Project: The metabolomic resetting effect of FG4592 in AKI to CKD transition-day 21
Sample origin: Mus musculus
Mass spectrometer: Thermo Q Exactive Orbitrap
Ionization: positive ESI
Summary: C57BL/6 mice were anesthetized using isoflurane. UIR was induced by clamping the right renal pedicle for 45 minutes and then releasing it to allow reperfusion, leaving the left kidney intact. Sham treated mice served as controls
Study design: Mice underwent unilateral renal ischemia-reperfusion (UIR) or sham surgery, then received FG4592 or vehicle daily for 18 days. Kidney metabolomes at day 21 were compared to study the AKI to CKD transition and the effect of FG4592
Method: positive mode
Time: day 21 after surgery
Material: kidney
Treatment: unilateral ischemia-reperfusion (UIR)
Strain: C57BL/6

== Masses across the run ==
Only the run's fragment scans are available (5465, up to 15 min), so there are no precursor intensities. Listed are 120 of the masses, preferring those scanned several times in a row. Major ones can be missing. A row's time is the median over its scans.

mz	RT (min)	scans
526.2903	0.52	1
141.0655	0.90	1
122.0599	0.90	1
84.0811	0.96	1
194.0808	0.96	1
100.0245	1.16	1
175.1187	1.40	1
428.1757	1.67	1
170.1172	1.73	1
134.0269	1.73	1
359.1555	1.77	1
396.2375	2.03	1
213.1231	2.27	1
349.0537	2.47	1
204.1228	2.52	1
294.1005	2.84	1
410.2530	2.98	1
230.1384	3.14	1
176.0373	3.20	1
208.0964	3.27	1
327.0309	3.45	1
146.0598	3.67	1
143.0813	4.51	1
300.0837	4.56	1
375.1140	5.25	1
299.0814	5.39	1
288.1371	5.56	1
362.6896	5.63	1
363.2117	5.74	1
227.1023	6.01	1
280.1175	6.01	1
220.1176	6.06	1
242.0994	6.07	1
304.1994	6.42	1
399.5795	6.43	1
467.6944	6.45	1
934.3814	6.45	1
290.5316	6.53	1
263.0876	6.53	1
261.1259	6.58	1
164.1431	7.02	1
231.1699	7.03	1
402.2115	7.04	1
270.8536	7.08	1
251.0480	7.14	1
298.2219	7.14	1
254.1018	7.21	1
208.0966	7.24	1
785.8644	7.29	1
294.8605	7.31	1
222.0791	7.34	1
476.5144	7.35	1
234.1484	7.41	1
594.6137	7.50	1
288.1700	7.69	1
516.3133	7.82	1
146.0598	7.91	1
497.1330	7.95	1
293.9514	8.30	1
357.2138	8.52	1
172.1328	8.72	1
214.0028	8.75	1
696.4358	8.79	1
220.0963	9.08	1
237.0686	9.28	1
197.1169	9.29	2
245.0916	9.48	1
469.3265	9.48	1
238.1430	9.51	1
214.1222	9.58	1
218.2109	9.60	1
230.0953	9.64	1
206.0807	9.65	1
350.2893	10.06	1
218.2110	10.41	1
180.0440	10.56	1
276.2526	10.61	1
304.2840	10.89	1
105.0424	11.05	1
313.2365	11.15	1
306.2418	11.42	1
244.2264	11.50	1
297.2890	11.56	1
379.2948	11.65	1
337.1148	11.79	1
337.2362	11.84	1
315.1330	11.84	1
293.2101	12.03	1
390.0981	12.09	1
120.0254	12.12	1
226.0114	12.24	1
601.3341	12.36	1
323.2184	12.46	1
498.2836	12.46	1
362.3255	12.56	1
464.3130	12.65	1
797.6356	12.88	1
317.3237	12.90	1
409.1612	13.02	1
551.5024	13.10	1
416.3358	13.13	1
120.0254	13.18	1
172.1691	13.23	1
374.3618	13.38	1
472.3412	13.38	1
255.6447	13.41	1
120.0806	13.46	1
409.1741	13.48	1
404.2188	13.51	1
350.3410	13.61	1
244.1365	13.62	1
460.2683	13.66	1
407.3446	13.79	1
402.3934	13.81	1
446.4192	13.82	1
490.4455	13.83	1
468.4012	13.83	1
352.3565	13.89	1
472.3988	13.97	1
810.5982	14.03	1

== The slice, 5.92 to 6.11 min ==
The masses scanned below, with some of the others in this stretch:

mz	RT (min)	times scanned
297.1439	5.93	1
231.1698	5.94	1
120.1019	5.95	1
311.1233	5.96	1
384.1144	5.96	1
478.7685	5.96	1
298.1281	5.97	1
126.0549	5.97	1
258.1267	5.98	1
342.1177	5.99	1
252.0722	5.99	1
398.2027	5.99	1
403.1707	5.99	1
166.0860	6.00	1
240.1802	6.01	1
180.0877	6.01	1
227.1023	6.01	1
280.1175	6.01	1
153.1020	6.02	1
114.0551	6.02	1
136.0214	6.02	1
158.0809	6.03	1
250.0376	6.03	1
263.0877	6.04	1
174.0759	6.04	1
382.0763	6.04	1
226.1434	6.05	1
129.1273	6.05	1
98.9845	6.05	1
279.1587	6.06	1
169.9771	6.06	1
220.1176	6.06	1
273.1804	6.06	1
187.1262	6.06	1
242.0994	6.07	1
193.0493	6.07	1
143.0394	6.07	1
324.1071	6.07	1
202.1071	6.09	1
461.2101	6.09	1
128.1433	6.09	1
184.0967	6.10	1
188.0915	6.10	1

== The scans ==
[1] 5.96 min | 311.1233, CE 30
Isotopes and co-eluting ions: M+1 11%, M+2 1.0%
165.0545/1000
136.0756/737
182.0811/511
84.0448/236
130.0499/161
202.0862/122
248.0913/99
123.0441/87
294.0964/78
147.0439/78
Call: [M+H]+ of Glutamyltyrosine (C14H18N2O6); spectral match. NC(CCC(O)=NC(Cc1ccc(O)cc1)C(=O)O)C(=O)O. Compound class: Organic acids and derivatives > Carboxylic acids and derivatives.
Peaks: m/z 84.0448 C4H6NO+; m/z 123.0441 C7H7O2+; m/z 130.0499 C5H8NO3+; m/z 136.0756 C8H10NO+ tyrosine immonium; m/z 147.0439 C9H7O2+; m/z 165.0545 C9H9O3+; m/z 182.0811 C9H12NO3+; m/z 202.0862 C12H12NO2+; m/z 248.0913 C13H14NO4+ loss of CH5NO2

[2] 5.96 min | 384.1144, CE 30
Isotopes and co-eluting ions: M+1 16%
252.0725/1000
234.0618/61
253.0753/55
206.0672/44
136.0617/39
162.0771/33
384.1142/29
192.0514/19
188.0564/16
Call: [M+H]+ of S-N6-succinyladenosine (C14H17N5O8); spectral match. O=C(O)CC(Nc1ncnc2c1ncn2C1OC(CO)C(O)C1O)C(=O)O. (Purine nucleosides).
Peaks: m/z 136.0617 C5H6N5+ protonated adenine; m/z 206.0672 C8H8N5O2+; m/z 252.0725 C9H10N5O4+; m/z 384.1142 C14H18N5O8+ (precursor)

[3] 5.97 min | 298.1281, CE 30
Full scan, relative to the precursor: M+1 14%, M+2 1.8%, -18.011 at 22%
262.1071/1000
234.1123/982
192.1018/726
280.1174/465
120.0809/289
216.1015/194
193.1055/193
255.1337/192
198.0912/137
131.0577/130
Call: Ion C14H20NO6+, likely [M+H]+ of C14H19NO6; structure open. Likely class: Carboxylic acids and derivatives.
Peaks: m/z 120.0809 C8H10N+; m/z 192.1018 C11H14NO2+; m/z 198.0912 C13H12NO+; m/z 216.1015 C13H14NO2+; m/z 234.1123 C13H16NO3+ loss of CH2O2 + H2O; m/z 262.1071 C14H16NO4+ loss of 2 H2O; m/z 280.1174 C14H18NO5+ loss of H2O
Structure candidates for C14H19NO6 [M+H]+, most likely first: O=C(O)C(Cc1ccccc1)NCC(=O)C(O)C(O)CO, p=22%; O=C(O)C(Cc1ccccc1)NCC1(O)OCC(O)C1O, p=18%; O=CC(NC(Cc1ccccc1)C(=O)O)C(O)C(O)CO (in silico), p=3%; not listed, p=57%

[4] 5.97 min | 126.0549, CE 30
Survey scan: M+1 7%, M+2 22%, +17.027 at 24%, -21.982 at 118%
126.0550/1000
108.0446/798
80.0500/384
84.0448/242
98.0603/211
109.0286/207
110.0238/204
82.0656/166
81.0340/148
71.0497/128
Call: Ion C6H8NO2+, likely [M+H]+ of C6H7NO2; structure open.
Peaks: m/z 71.0497 C4H7O+ loss of C2HNO; m/z 80.0500 C5H6N+ loss of CH2O2; m/z 81.0340 C5H5O+ loss of CH3NO; m/z 82.0656 C5H8N+ loss of CO2; m/z 84.0448 C4H6NO+ loss of C2H2O; m/z 98.0603 C5H8NO+ loss of CO; m/z 108.0446 C6H6NO+ loss of H2O; m/z 109.0286 C6H5O2+ loss of NH3; m/z 110.0238 C5H4NO2+ loss of CH4; m/z 126.0550 C6H8NO2+ (precursor)

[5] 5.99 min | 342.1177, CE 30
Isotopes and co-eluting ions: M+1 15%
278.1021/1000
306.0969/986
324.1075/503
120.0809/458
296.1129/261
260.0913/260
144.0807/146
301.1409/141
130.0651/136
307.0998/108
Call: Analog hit: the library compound | O=CC(NC(Cc1ccccc1)C(=O)O)C(O)C(O)C(O)CO | [M+H]+ | delta +13.9793 | +O -H2. So [M+H]+ of C15H19NO8. The link is tentative.
Peaks: m/z 120.0809 C8H10N+; m/z 130.0651 C9H8N+; m/z 144.0807 C10H10N+; m/z 260.0913 C14H14NO4+; m/z 278.1021 C14H16NO5+ loss of CH2O2 + H2O; m/z 296.1129 C14H18NO6+ loss of CH2O2; m/z 306.0969 C15H16NO6+ loss of 2 H2O; m/z 324.1075 C15H18NO7+ loss of H2O

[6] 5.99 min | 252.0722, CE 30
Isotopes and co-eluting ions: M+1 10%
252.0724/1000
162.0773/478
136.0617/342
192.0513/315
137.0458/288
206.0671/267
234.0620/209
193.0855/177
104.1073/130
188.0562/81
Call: The ion is C9H10N5O4+. Likely class: Carboxylic acids and derivatives.
Peaks: m/z 136.0617 C5H6N5+; m/z 137.0458 C5H5N4O+; m/z 162.0773 C7H8N5+ loss of C2H2O4; m/z 188.0562 C8H6N5O+ loss of CH2O2 + H2O; m/z 192.0513 C7H6N5O2+ loss of C2H4O2; m/z 206.0671 C8H8N5O2+ loss of CH2O2; m/z 234.0620 C9H8N5O3+ loss of H2O; m/z 252.0724 C9H10N5O4+ (precursor)

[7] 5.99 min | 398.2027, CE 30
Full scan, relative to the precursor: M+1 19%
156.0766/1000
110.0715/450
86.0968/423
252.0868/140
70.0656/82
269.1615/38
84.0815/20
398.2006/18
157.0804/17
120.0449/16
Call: [M+H]+ of C17H27N5O6; a weak lead is CC(C)CC(NC(=O)C(N)CCC(=O)O)C(=O)NC(Cc1cnc[nH]1)C(=O)O or something close to it.
Peaks: m/z 70.0656 C4H8N+; m/z 86.0968 C5H12N+; m/z 110.0715 C5H8N3+; m/z 156.0766 C6H10N3O2+; m/z 252.0868 C12H14NO5+; m/z 398.2006 C17H28N5O6+ (precursor)

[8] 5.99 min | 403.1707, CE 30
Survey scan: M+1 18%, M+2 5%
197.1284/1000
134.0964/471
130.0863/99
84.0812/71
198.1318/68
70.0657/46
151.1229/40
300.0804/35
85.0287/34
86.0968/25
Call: Formula candidates: C17H27N2O9+ 0.61. Assuming C17H27N2O9+: peaks explained: 197.1284 C10H17N2O2+, 151.1229 C9H15N2+, 134.0964 C9H12N+, 130.0863 C6H12NO2+, 84.0812 C5H10N+, 70.0657 C4H8N+. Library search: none.

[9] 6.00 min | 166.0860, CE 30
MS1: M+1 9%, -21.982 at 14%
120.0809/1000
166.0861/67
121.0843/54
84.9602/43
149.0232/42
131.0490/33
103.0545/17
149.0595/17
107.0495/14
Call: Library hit: Phenylalanine; C9H11NO2; [M+H]+; NC(Cc1ccccc1)C(=O)O. (Organic acids and derivatives / Carboxylic acids and derivatives).
Peaks: m/z 103.0545 C8H7+ loss of CH5NO2; m/z 107.0495 C7H7O+ loss of C2H5NO; m/z 120.0809 C8H10N+ loss of CH2O2; m/z 131.0490 C9H7O+ loss of H2O + NH3; m/z 149.0595 C9H9O2+ loss of NH3; m/z 166.0861 C9H12NO2+ (precursor)

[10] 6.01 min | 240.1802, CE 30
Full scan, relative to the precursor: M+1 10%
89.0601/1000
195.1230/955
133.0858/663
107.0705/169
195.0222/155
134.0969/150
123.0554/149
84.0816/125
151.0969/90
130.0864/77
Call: [M+NH4]+ of C10H22O5, probably 3,6,9,12-Tetraoxatetradecan-1-ol, CCOCCOCCOCCOCCO. Likely class: Organooxygen compounds.
Peaks: m/z 89.0601 C4H9O2+; m/z 107.0705 C4H11O3+; m/z 151.0969 C6H15O4+ loss of C4H11NO; m/z 195.1230 C8H19O5+ loss of C2H7N
Structure candidates for C10H22O5 [M+NH4]+, most likely first: 3,6,9,12-Tetraoxatetradecan-1-ol, CCOCCOCCOCCOCCO, p=70%; not listed, p=30%

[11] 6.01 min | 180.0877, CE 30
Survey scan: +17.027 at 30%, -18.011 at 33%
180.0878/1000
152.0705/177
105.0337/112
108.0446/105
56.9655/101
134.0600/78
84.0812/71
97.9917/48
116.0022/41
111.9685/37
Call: Tentative composition C7H10N5O+. The call may need more than this one scan.

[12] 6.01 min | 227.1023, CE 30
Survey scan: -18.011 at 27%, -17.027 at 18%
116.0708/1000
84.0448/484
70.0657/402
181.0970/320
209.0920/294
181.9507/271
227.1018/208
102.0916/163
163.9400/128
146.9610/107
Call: C10H14N2O4, [M+H]+: PyroGlu-Pro or an isomer (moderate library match). O=C1CCC(C(=O)N2CCCC2C(=O)O)N1. (Carboxylic acids and derivatives).
Peaks: m/z 70.0657 C4H8N+; m/z 84.0448 C4H6NO+; m/z 116.0708 C5H10NO2+; m/z 181.0970 C9H13N2O2+ loss of CH2O2; m/z 209.0920 C10H13N2O3+ loss of H2O; m/z 227.1018 C10H15N2O4+ (precursor)

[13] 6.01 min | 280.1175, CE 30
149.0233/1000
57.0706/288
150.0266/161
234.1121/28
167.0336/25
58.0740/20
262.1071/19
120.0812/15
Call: The ion is C14H18NO5+.
Peaks: m/z 57.0706 C4H9+; m/z 149.0233 C8H5O3+

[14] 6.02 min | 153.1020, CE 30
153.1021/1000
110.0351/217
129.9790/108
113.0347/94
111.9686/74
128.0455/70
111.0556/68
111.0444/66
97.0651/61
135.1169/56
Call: The ion is C8H13N2O+. This ion alone may not settle the call. The spectrum may be mixed.

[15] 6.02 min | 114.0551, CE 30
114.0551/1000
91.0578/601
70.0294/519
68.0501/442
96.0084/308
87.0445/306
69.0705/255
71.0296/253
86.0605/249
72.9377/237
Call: Ion C5H8NO2+, likely [M+H]+ of C5H7NO2; structure open. The spectrum may be mixed.

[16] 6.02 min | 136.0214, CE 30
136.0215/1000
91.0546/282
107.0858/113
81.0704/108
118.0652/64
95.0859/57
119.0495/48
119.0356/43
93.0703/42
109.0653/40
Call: Tentative composition C7H6NS+. The call may need more than this one scan. The spectrum may be mixed.

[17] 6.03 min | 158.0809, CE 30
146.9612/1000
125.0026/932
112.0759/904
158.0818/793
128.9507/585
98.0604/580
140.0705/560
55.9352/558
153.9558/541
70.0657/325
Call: The ion is C7H12NO3+. The spectrum may be mixed.

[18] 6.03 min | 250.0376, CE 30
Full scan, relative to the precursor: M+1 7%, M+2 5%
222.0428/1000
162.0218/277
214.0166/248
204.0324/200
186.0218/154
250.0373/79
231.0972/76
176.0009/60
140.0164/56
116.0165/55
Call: Tentative composition C8H12NO6S+.
Peaks: m/z 116.0165 C4H6NOS+; m/z 140.0164 C6H6NOS+; m/z 162.0218 C5H8NO3S+ loss of C3H4O3; m/z 176.0009 C5H6NO4S+ loss of C3H6O2; m/z 186.0218 C7H8NO3S+ loss of CH2O2 + H2O; m/z 204.0324 C7H10NO4S+ loss of CH2O2; m/z 214.0166 C8H8NO4S+ loss of 2 H2O; m/z 222.0428 C7H12NO5S+ loss of CO; m/z 250.0373 C8H12NO6S+ (precursor)

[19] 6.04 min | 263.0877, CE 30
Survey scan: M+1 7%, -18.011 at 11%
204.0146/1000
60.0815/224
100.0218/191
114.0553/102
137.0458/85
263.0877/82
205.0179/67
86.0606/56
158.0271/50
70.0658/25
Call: Precursor loses C3H9N to 204.0146. Formula candidates: C10H19N2O2S2+ 0.55. Assuming C10H19N2O2S2+: peaks explained: 204.0146 C7H10NO2S2+, 158.0271 C6H8NO2S+, 137.0458 C5H13S2+, 114.0553 C5H8NO2+, 100.0218 C4H6NS+, 86.0606 C4H8NO+, 60.0815 C3H10N+. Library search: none.

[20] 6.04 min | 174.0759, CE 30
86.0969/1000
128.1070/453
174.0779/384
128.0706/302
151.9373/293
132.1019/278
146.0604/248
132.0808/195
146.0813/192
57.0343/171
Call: Ion C7H12NO4+, likely [M+H]+ of C7H11NO4; structure open. The spectrum may be mixed.

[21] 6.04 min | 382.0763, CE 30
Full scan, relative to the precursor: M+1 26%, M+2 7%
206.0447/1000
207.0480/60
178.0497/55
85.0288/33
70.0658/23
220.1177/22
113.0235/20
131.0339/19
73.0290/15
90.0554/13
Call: Ion C16H16NO10+, likely [M+H]+ of C16H15NO10; structure open. Likely class: Organooxygen compounds.
Peaks: m/z 178.0497 C9H8NO3+; m/z 206.0447 C10H8NO4+

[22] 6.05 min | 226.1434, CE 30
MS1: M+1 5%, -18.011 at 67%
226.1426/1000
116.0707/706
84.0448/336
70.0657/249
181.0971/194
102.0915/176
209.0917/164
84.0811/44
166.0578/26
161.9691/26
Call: Tentative composition C12H20NO3+.
Peaks: m/z 70.0657 C4H8N+; m/z 84.0448 C4H6NO+; m/z 84.0811 C5H10N+; m/z 102.0915 C5H12NO+; m/z 116.0707 C5H10NO2+; m/z 226.1426 C12H20NO3+ (precursor)

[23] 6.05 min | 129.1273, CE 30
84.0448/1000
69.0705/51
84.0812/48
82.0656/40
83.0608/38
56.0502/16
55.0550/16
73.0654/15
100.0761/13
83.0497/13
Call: Tentative composition C8H17O+. This ion alone may not settle the call. Much of the strong signal is not assigned to this ion. The spectrum may be mixed.

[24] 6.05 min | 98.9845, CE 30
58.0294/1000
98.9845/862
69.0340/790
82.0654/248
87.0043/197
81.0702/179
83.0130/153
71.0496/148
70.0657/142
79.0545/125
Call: No confident formula. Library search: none. The spectrum may be mixed.

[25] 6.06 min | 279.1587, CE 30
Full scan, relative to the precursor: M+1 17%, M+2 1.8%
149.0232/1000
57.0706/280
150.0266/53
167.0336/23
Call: [M+H]+ of C16H22O4; a weak lead is Dibutyl phthalate, CCCCOC(=O)c1ccccc1C(=O)OCCCC or something close to it. Likely class: Benzene and substituted derivatives.
Peaks: m/z 57.0706 C4H9+; m/z 149.0232 C8H5O3+

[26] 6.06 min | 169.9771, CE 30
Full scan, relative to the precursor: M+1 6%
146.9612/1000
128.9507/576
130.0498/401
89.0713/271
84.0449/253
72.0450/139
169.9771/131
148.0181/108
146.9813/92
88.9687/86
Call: Likely iron adduct ion: FeC4H6N2O2+.

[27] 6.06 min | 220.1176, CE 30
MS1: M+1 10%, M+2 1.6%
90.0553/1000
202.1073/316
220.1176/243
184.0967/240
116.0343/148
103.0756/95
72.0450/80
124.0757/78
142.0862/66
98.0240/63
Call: [M+H]+, C9H17NO5, CC(C)(CO)C(O)C(=O)NCCC(=O)O, pantothenic acid [level 2]. Class: Organooxygen compounds.
Peaks: m/z 72.0450 C3H6NO+; m/z 90.0553 C3H8NO2+; m/z 98.0240 C4H4NO2+; m/z 103.0756 C5H11O2+; m/z 116.0343 C4H6NO3+; m/z 124.0757 C7H10NO+; m/z 142.0862 C7H12NO2+ loss of C2H6O3; m/z 184.0967 C9H14NO3+ loss of 2 H2O; m/z 202.1073 C9H16NO4+ loss of H2O; m/z 220.1176 C9H18NO5+ (precursor)

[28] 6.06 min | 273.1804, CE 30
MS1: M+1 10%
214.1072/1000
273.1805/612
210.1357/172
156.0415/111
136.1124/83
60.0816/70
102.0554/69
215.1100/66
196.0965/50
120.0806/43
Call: Tentative composition C13H25N2O4+.
Peaks: m/z 60.0816 C3H10N+; m/z 102.0554 C4H8NO2+; m/z 120.0806 C8H10N+; m/z 136.1124 C9H14N+; m/z 156.0415 C7H8O4+•; m/z 196.0965 C10H14NO3+; m/z 210.1357 C11H18N2O2+•; m/z 214.1072 C10H16NO4+ loss of C3H9N; m/z 273.1805 C13H25N2O4+ (precursor)

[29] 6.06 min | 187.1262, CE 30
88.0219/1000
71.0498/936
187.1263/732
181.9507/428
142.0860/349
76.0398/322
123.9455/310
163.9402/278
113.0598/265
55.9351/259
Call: Tentative composition C9H19N2S+. The call may need more than this one scan. Much of the strong signal is not assigned to this ion. The spectrum may be mixed.

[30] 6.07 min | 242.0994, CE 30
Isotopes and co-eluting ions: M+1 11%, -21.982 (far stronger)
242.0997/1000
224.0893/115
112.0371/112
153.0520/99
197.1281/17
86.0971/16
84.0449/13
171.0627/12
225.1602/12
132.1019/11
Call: Elutes with scan 27, and the two masses fit one molecule, C9H17NO5, as [M+H]+ there and [M+Na]+ here. The ion is then C9H17NNaO5+.
Peaks: m/z 84.0449 C4H6NO+; m/z 86.0971 C5H12N+; m/z 112.0371 C3H7NNaO2+; m/z 132.1019 C6H14NO2+; m/z 153.0520 C6H10NaO3+ loss of C3H7NO2; m/z 171.0627 C6H12NaO4+ loss of C3H5NO; m/z 224.0893 C9H15NNaO4+ loss of H2O; m/z 242.0997 C9H17NNaO5+ (precursor)

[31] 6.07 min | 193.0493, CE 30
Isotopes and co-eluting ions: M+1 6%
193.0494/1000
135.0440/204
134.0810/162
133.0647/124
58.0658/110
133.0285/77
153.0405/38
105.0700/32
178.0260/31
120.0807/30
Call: Precursor loses C2H4O2 to 133.0285. Low-mass fragments fit 105.0700 C8H9+. No confident formula. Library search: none.

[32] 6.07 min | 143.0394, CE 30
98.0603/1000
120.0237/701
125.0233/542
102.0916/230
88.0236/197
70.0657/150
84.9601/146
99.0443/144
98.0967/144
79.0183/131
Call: Low-mass fragments fit 98.0603 C5H8NO+, 70.0657 C4H8N+. No confident formula. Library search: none. The spectrum may be mixed.

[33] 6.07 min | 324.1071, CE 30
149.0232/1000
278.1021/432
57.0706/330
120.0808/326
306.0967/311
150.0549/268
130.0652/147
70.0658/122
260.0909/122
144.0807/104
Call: Tentative composition C15H18NO7+. The spectrum may be mixed.
Peaks: m/z 57.0706 C4H9+; m/z 70.0658 C4H8N+; m/z 120.0808 C8H10N+; m/z 130.0652 C9H8N+; m/z 144.0807 C10H10N+; m/z 149.0232 C8H5O3+; m/z 150.0549 C8H8NO2+; m/z 278.1021 C14H16NO5+ loss of CH2O2; m/z 306.0967 C15H16NO6+ loss of H2O
Structure candidates, most likely first: O=C(O)C(Cc1ccccc1)NC(=O)C1OC(O)C(O)C(O)C1O as [M+H-H2O]+ (in silico), p=13%; O=CC(O)C(O)C(O)C(O)C(=O)NC(Cc1ccccc1)C(=O)O as [M+H-H2O]+ (in silico), p=6%; NC(Cc1ccccc1)C(=O)OC1C(=O)C(=O)OC1C(O)CO as [M+H]+, p=5%; O=C(O)C(Cc1ccccc1)NCC(=O)C1OC(=O)C(O)C1O as [M+H]+, p=4%; not listed, p=72%

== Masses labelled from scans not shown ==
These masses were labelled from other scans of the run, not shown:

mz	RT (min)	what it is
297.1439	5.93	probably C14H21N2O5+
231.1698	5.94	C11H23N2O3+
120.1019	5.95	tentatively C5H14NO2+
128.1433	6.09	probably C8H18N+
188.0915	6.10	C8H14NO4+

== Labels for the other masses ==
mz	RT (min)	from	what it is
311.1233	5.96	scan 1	putatively Glutamyltyrosine, C14H18N2O6 [M+H]+
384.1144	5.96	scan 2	putatively S-N6-succinyladenosine, C14H17N5O8 [M+H]+
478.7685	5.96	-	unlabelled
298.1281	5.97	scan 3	probably C14H19NO6 [M+H]+
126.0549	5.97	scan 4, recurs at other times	probably C6H7NO2 [M+H]+ (perhaps background, or a peak's tail)
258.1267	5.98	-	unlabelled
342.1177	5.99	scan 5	probably C15H19NO8 [M+H]+
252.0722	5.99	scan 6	C9H10N5O4+
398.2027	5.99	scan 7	tentatively CC(C)CC(NC(=O)C(N)CCC(=O)O)C(=O)NC(Cc1cnc[nH]1)C(=O)O or an isomer, C17H27N5O6 [M+H]+
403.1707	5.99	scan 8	unlabelled
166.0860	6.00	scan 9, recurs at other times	putatively Phenylalanine, C9H11NO2 [M+H]+ (perhaps background, or a peak's tail)
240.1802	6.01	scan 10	likely 3,6,9,12-Tetraoxatetradecan-1-ol, C10H22O5 [M+NH4]+, usually a lab contaminant
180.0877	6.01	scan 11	tentatively C7H10N5O+
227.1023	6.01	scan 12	tentatively PyroGlu-Pro or an isomer, C10H14N2O4 [M+H]+
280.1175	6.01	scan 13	C14H18NO5+
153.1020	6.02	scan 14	probably C8H13N2O+ (the spectrum may be mixed)
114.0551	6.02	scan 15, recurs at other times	probably C5H7NO2 [M+H]+ (the spectrum may be mixed) (perhaps background, or a peak's tail)
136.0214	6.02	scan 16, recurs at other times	tentatively C7H6NS+ (the spectrum may be mixed) (perhaps background, or a peak's tail)
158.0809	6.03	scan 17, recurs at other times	probably C7H12NO3+ (the spectrum may be mixed) (perhaps background, or a peak's tail)
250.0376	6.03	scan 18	tentatively C8H12NO6S+
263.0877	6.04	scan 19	unlabelled
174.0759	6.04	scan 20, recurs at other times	probably C7H11NO4 [M+H]+ (the spectrum may be mixed) (perhaps background, or a peak's tail)
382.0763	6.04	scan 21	probably C16H15NO10 [M+H]+
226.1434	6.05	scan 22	tentatively C12H20NO3+
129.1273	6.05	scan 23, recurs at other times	tentatively C8H17O+ (the spectrum may be mixed) (perhaps background, or a peak's tail)
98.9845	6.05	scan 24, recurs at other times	unlabelled (perhaps background, or a peak's tail)
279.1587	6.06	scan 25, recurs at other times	tentatively Dibutyl phthalate or an isomer, C16H22O4 [M+H]+, usually a lab contaminant (perhaps background, or a peak's tail)
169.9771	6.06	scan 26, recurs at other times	probably an iron adduct ion (perhaps background, or a peak's tail)
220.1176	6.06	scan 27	putatively pantothenic acid, C9H17NO5 [M+H]+
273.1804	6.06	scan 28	tentatively C13H25N2O4+
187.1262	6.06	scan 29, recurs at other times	tentatively C9H19N2S+ (the spectrum may be mixed) (perhaps background, or a peak's tail)
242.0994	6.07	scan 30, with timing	probably [M+Na]+ of the molecule that gives 220.1176 (putatively pantothenic acid)
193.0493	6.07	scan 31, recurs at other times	unlabelled (perhaps background, or a peak's tail)
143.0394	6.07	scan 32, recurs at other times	unlabelled (perhaps background, or a peak's tail)
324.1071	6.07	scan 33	tentatively C15H18NO7+ (the spectrum may be mixed)
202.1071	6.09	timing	probably [M+H-H2O]+ of the molecule that gives 220.1176 (putatively pantothenic acid)
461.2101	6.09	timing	probably [2M+Na]+ of the molecule that gives 220.1176 (putatively pantothenic acid)
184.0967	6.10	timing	probably [M+H-2H2O]+ of the molecule that gives 220.1176 (putatively pantothenic acid)

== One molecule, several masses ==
- At 6.06 min, 5 masses probably come from one molecule, putatively pantothenic acid (C9H17NO5): 220.1176 [M+H]+, 242.0994 [M+Na]+, 202.1071 [M+H-H2O]+, 184.0967 [M+H-2H2O]+ and 461.2101 [2M+Na]+.